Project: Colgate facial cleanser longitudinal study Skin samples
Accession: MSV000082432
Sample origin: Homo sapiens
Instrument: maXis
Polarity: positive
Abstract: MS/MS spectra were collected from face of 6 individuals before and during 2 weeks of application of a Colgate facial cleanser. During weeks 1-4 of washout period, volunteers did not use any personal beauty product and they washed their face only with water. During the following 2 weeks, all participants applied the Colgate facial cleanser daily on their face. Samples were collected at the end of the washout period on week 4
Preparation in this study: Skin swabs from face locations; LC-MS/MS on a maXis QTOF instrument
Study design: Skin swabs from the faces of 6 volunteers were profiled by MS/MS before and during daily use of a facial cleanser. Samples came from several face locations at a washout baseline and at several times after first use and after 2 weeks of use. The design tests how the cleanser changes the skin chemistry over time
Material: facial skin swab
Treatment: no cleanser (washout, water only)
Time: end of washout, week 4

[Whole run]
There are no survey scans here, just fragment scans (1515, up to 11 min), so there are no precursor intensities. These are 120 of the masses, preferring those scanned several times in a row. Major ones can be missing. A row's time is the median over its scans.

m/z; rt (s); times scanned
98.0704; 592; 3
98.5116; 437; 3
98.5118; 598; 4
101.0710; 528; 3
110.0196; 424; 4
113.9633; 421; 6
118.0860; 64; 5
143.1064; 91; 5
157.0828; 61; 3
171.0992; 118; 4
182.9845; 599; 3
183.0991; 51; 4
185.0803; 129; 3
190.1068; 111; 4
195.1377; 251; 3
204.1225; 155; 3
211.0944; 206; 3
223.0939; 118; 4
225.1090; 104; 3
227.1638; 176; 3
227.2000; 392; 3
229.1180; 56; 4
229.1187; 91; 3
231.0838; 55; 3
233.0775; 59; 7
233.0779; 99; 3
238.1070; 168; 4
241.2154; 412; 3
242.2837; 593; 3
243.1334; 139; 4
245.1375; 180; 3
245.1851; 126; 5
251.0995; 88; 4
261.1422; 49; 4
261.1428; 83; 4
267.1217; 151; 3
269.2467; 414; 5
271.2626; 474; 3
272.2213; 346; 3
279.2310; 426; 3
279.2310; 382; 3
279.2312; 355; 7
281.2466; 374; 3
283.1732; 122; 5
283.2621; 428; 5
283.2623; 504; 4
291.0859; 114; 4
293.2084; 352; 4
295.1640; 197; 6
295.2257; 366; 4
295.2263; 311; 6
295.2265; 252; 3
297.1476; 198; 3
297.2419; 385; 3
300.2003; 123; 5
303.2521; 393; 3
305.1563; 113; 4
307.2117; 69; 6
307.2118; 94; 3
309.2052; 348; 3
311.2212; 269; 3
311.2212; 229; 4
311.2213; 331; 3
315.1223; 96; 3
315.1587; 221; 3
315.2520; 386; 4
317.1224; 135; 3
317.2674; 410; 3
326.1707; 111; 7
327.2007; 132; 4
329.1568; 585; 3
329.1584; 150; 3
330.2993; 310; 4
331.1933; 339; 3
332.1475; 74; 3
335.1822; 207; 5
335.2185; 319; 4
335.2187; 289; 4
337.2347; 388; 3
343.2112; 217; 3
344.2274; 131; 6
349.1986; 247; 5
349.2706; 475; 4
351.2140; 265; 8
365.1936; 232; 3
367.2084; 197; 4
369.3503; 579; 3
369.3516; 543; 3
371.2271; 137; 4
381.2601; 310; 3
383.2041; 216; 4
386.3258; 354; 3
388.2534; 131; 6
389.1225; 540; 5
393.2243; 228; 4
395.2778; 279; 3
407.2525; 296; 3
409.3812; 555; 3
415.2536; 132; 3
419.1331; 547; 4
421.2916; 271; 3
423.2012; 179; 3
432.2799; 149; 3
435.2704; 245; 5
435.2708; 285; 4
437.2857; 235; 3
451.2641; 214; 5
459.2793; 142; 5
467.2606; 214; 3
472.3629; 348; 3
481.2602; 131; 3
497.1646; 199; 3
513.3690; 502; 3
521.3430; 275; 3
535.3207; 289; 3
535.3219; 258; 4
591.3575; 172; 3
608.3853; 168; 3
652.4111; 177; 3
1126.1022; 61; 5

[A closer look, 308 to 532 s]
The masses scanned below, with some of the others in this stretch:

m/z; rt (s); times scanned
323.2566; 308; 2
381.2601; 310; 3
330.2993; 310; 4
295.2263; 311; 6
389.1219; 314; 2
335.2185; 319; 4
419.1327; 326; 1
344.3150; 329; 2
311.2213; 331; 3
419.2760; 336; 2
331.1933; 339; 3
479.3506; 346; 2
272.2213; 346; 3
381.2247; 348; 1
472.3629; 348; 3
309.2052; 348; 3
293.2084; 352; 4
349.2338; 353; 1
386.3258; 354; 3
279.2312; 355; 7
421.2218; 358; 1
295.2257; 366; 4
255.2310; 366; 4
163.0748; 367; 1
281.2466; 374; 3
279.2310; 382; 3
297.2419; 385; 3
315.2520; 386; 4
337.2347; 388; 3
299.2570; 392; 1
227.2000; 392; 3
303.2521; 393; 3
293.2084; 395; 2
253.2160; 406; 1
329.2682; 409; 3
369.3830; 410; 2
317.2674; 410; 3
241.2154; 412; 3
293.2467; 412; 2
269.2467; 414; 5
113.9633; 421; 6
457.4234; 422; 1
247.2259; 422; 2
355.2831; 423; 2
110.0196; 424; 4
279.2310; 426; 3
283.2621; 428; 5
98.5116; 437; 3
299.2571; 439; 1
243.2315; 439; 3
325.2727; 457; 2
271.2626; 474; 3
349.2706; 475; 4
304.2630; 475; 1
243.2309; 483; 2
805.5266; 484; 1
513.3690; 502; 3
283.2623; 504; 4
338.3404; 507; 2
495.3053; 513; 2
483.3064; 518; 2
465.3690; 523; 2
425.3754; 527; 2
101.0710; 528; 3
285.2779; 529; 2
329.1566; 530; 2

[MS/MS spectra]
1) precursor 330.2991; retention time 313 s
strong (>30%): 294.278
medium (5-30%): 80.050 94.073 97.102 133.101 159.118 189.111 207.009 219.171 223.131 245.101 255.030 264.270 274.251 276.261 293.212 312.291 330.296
Ion formula C19H40NO3+; adduct and structure open. (p = 0.94).
Assigned peaks: 80.050 C5H6N+; 97.102 C7H13+; 133.101 C10H13+; 294.278 C19H36NO+; 330.296 C19H40NO3+ precursor

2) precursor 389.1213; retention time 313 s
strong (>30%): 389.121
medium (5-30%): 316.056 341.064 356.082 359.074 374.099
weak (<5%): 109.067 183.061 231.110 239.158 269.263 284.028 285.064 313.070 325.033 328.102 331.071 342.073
Ion C20H21O8+, likely [M+H]+ of C20H20O8; structure open. (p = 0.91). Likely class: Flavonoids.
Assigned peaks: 313.070 C17H13O6+; 341.064 C18H13O7+; 359.074 C18H15O8+; 389.121 C20H21O8+ precursor

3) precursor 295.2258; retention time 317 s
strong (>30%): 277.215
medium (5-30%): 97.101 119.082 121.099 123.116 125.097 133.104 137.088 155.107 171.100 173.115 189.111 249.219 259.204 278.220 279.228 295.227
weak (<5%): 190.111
Ion formula C18H31O3+; adduct and structure open. (p = 0.99).
Assigned peaks: 97.101 C7H13+; 123.116 C9H15+; 125.097 C8H13O+; 155.107 C9H15O2+; 171.100 C9H15O3+; 249.219 C17H29O+; 259.204 C18H27O+; 277.215 C18H29O2+; 295.227 C18H31O3+ precursor

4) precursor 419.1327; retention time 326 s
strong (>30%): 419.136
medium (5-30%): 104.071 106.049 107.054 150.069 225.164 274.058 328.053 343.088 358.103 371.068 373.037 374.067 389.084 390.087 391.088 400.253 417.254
Ranked ion formulas (unconfirmed): C20H21F2N4O2S+, score 0.83. The first would be C20H20F2N4O2S as [M+H]+. Assuming C20H21F2N4O2S+: peaks explained: 389.084 C18H15F2N4O2S+, 343.088 C18H16FN2O2S+, 328.053 C16H11FN3O2S+, 225.164 C17H21+, 150.069 C4H12N3OS+, 104.071 C4H10NO2+.

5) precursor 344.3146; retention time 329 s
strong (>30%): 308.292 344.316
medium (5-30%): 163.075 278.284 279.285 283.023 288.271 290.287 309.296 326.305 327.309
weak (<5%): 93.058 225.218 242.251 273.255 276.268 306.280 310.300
Ion C20H42NO3+, likely [M+H]+ of C20H41NO3; structure open. (p = 0.95).
Assigned peaks: 273.255 C20H33+; 278.284 C19H36N+; 308.292 C20H38NO+; 326.305 C20H40NO2+; 344.316 C20H42NO3+ precursor

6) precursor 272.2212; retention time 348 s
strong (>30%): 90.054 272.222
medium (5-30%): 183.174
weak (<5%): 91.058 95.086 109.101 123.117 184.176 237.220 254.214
Ion formula C15H30NO3+; adduct and structure open. (p = 1.00). Likely class: Carboxylic acids and derivatives.
Assigned peaks: 90.054 C3H8NO2+; 183.174 C12H23O+; 272.222 C15H30NO3+ precursor

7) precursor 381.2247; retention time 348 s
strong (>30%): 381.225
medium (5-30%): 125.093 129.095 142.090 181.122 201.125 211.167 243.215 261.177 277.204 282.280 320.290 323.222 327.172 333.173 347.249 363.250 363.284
No annotation.

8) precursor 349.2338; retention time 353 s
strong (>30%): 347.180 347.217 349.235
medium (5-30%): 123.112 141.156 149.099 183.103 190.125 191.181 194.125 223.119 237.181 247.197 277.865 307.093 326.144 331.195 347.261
Best ion formula, uncertain: C19H34NaO4+. This ion alone may not settle the call.

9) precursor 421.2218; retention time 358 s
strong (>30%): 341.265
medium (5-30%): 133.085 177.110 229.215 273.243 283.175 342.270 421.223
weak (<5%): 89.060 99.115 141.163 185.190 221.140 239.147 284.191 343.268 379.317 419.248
Ion C18H38NaO7S+, likely [M+Na]+ of C18H38O7S; structure open. (p = 0.95). Likely class: Organic sulfuric acids and derivatives.
Assigned peaks: 89.060 C4H9O2+; 133.085 C6H13O3+; 229.215 C14H29O2+; 273.243 C16H33O3+; 283.175 C12H27O7+; 341.265 C18H38NaO4+; 421.223 C18H38NaO7S+ precursor
Chance of each structure for C18H38O7S [M+Na]+: 2-[2-(2-dodecoxyethoxy)ethoxy]ethyl hydrogen sulfate, CCCCCCCCCCCCOCCOCCOCCOS(=O)(=O)O: 0.46; other: 0.54

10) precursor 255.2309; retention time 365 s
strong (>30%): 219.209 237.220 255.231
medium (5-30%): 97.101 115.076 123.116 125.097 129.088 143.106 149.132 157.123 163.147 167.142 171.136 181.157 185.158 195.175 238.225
Ion formula C16H31O2+; adduct and structure open. (p = 1.00). Likely class: Lactones.
Assigned peaks: 97.101 C7H13+; 115.076 C6H11O2+; 123.116 C9H15+; 143.106 C8H15O2+; 167.142 C11H19O+; 171.136 C10H19O2+; 181.157 C12H21O+; 195.175 C13H23O+; 219.209 C16H27+; 237.220 C16H29O+; 255.231 C16H31O2+ precursor
Chance of each structure for C16H30O2 [M+H]+: 5-hexadecanolide, CCCCCCCCCCCC1CCCC(=O)O1: 0.14; 5-Dodecyldihydro-2(3H)-furanone, CCCCCCCCCCCCC1CCC(=O)O1: 0.04; other: 0.82

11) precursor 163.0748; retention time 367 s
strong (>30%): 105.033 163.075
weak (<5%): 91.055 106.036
Ion formula C10H11O2+; adduct and structure open. (p = 1.00).
Assigned peaks: 105.033 C7H5O+; 163.075 C10H11O2+ precursor
Chance of each structure: Allyl benzoate, C=CCOC(=O)c1ccccc1 as [M+H]+: 0.38; Benzoylacetone, CC(=O)CC(=O)c1ccccc1 as [M+H]+: 0.11; 3-hydroxypropyl benzoate, O=C(OCCCO)c1ccccc1 as [M+H-H2O]+: 0.06; other: 0.45

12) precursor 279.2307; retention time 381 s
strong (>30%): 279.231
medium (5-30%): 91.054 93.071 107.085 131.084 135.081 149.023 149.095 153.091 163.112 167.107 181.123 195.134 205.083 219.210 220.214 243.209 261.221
Ion formula C18H31O2+; adduct and structure open. (p = 1.00). Likely class: Fatty Acyls.
Assigned peaks: 91.054 C7H7+; 107.085 C8H11+; 131.084 C10H11+; 135.081 C9H11O+; 149.095 C10H13O+; 153.091 C9H13O2+; 163.112 C11H15O+; 167.107 C10H15O2+; 219.210 C16H27+; 243.209 C18H27+; 261.221 C18H29O+; 279.231 C18H31O2+ precursor

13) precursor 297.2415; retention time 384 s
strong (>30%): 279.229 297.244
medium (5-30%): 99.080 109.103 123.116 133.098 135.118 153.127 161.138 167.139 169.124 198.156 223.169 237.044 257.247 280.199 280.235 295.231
Ion formula C18H33O3+; adduct and structure open. (p = 1.00).
Assigned peaks: 99.080 C6H11O+; 123.116 C9H15+; 135.118 C10H15+; 153.127 C10H17O+; 223.169 C14H23O2+; 279.229 C18H31O2+; 297.244 C18H33O3+ precursor

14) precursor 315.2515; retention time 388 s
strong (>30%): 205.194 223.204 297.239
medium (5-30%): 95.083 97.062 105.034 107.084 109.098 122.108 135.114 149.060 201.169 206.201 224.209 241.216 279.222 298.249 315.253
Ion C18H35O4+, likely [M+H]+ of C18H34O4; structure open. (p = 0.92). Likely class: Glycerolipids.
Assigned peaks: 105.034 C7H5O+; 205.194 C15H25+; 223.204 C15H27O+; 241.216 C15H29O2+; 297.239 C18H33O3+; 315.253 C18H35O4+ precursor

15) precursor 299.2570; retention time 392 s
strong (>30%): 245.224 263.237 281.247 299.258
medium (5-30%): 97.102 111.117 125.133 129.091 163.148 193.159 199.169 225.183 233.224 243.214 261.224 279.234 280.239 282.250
Ion formula C18H35O3+; adduct and structure open. (p = 1.00).
Assigned peaks: 97.102 C7H13+; 111.117 C8H15+; 125.133 C9H17+; 129.091 C7H13O2+; 163.148 C12H19+; 199.169 C12H23O2+; 225.183 C14H25O2+; 233.224 C17H29+; 245.224 C18H29+; 263.237 C18H31O+; 281.247 C18H33O2+; 299.258 C18H35O3+ precursor

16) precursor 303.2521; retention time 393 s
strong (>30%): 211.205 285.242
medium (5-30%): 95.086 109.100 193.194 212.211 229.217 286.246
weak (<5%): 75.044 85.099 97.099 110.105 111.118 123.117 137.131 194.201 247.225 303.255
[M+H]+ of MG 14:0, C17H34O4; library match, given at the level the spectrum supports.
Assigned peaks: 75.044 C3H7O2+; 95.086 C7H11+; 97.099 C7H13+; 109.100 C8H13+; 123.117 C9H15+; 137.131 C10H17+; 193.194 C14H25+; 211.205 C14H27O+; 229.217 C14H29O2+; 247.225 C14H31O3+; 285.242 C17H33O3+; 303.255 C17H35O4+ precursor

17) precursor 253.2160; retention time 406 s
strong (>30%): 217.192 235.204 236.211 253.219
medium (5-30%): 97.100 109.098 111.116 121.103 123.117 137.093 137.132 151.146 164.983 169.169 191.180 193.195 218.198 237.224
Ion formula C16H29O2+; adduct and structure open. (p = 0.99).
Assigned peaks: 97.100 C7H13+; 111.116 C8H15+; 123.117 C9H15+; 137.132 C10H17+; 151.146 C11H19+; 191.180 C14H23+; 193.195 C14H25+; 217.192 C16H25+; 235.204 C16H27O+

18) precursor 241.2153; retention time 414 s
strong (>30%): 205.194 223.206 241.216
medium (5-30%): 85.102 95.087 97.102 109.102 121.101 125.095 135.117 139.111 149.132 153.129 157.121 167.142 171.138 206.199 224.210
Ion C15H29O2+, likely [M+H]+ of C15H28O2; structure open. (p = 0.94).
Assigned peaks: 85.102 C6H13+; 97.102 C7H13+; 121.101 C9H13+; 125.095 C8H13O+; 139.111 C9H15O+; 157.121 C9H17O2+; 167.142 C11H19O+; 171.138 C10H19O2+; 205.194 C15H25+; 223.206 C15H27O+; 241.216 C15H29O2+ precursor

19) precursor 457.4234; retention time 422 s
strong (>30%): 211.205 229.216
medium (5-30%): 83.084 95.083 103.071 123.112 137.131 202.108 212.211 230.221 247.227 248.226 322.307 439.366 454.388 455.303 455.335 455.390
Ion formula C28H57O4+; adduct and structure open. (p = 0.99).
Assigned peaks: 83.084 C6H11+; 137.131 C10H17+; 211.205 C14H27O+; 229.216 C14H29O2+; 247.227 C14H31O3+

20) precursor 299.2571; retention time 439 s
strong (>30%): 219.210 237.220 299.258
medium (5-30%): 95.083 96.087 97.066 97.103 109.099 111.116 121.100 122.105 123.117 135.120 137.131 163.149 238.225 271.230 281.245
Ion formula C18H35O3+; adduct and structure open. (p = 1.00).
Assigned peaks: 111.116 C8H15+; 121.100 C9H13+; 123.117 C9H15+; 137.131 C10H17+; 219.210 C16H27+; 237.220 C16H29O+; 281.245 C18H33O2+; 299.258 C18H35O3+ precursor

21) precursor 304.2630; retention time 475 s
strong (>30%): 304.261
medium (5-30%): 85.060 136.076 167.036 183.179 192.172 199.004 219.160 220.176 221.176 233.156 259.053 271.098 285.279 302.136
Best ion formula, uncertain: C20H34NO+.

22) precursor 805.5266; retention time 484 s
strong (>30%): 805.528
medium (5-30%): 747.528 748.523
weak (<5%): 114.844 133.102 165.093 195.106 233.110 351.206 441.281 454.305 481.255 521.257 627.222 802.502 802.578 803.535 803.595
No confident match or formula.

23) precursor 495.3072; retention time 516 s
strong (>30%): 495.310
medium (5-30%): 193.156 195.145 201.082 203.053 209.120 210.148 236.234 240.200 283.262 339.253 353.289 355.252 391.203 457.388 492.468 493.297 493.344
Best ion formula, uncertain: C24H48O8P+. This scan alone may not settle the call.

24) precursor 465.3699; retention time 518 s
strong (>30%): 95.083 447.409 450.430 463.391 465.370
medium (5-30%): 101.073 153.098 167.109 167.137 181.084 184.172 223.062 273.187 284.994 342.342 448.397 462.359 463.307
Best ion formula, uncertain: C30H50NaO2+. This ion alone may not settle the call. Some main peaks are unassigned, so the spectrum may be mixed.

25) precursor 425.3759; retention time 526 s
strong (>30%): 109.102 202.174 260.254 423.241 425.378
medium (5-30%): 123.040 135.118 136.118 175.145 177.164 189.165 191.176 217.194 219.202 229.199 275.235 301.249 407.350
Best ion formula, uncertain: C30H49O+. Some main peaks are unassigned, so the spectrum may be mixed.

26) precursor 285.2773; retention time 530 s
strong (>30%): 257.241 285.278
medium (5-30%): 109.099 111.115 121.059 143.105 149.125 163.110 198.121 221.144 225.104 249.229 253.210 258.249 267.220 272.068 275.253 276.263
Ion formula C18H37O2+; adduct and structure open. Some main peaks are unassigned, so the spectrum may be mixed.

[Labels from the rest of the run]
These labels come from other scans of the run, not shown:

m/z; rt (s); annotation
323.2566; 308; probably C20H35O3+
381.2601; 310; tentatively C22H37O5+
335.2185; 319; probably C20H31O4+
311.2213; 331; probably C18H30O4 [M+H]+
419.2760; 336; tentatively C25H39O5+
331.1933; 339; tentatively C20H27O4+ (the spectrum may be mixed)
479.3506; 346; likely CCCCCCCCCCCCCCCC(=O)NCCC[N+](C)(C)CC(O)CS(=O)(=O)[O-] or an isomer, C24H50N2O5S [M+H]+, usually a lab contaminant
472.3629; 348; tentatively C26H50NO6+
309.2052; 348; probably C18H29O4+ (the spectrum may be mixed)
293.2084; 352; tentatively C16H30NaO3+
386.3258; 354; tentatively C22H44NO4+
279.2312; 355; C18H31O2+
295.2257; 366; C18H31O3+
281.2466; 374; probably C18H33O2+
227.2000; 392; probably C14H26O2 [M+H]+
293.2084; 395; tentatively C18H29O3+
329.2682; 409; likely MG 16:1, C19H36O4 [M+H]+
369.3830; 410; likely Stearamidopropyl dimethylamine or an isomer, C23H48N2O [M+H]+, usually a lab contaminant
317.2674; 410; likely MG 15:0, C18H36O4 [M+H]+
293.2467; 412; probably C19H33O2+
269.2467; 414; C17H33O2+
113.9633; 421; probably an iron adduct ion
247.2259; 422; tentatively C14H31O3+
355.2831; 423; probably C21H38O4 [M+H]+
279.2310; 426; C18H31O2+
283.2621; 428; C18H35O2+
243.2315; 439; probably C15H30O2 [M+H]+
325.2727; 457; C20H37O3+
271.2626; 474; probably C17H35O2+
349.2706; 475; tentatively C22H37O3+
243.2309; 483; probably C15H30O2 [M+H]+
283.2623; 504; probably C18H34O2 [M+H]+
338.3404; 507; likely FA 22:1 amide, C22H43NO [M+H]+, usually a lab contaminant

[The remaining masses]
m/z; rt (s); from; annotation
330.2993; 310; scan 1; C19H40NO3+
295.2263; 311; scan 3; C18H31O3+
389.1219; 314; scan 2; probably C20H20O8 [M+H]+
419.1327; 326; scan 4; unknown
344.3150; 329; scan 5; probably C20H41NO3 [M+H]+
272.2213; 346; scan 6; C15H30NO3+
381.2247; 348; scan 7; unknown
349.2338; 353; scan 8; tentatively C19H34NaO4+
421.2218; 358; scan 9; probably C18H38O7S [M+Na]+
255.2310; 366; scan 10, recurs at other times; C16H31O2+ (perhaps background, or a peak's tail)
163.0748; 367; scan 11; C10H11O2+
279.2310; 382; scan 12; C18H31O2+
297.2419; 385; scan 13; C18H33O3+
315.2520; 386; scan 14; probably C18H34O4 [M+H]+
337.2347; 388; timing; probably [M+Na]+ of the molecule that gives 315.2520 (C18H34O4)
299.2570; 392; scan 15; C18H35O3+
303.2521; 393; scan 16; putatively MG 14:0, C17H34O4 [M+H]+
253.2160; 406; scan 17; C16H29O2+
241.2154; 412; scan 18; probably C15H28O2 [M+H]+
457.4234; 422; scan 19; C28H57O4+
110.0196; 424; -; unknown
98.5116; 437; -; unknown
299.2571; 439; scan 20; C18H35O3+
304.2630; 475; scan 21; tentatively C20H34NO+
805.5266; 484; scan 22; unknown
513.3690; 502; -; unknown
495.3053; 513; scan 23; tentatively C24H48O8P+
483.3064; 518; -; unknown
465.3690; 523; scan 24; tentatively C30H50NaO2+ (the spectrum may be mixed)
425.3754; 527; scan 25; tentatively C30H49O+ (the spectrum may be mixed)
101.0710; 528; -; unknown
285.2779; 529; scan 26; probably C18H37O2+ (the spectrum may be mixed)
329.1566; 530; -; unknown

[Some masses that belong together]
- At 386 s, 2 masses probably come from one molecule, C18H34O4: 315.2520 [M+H]+ and 337.2347 [M+Na]+.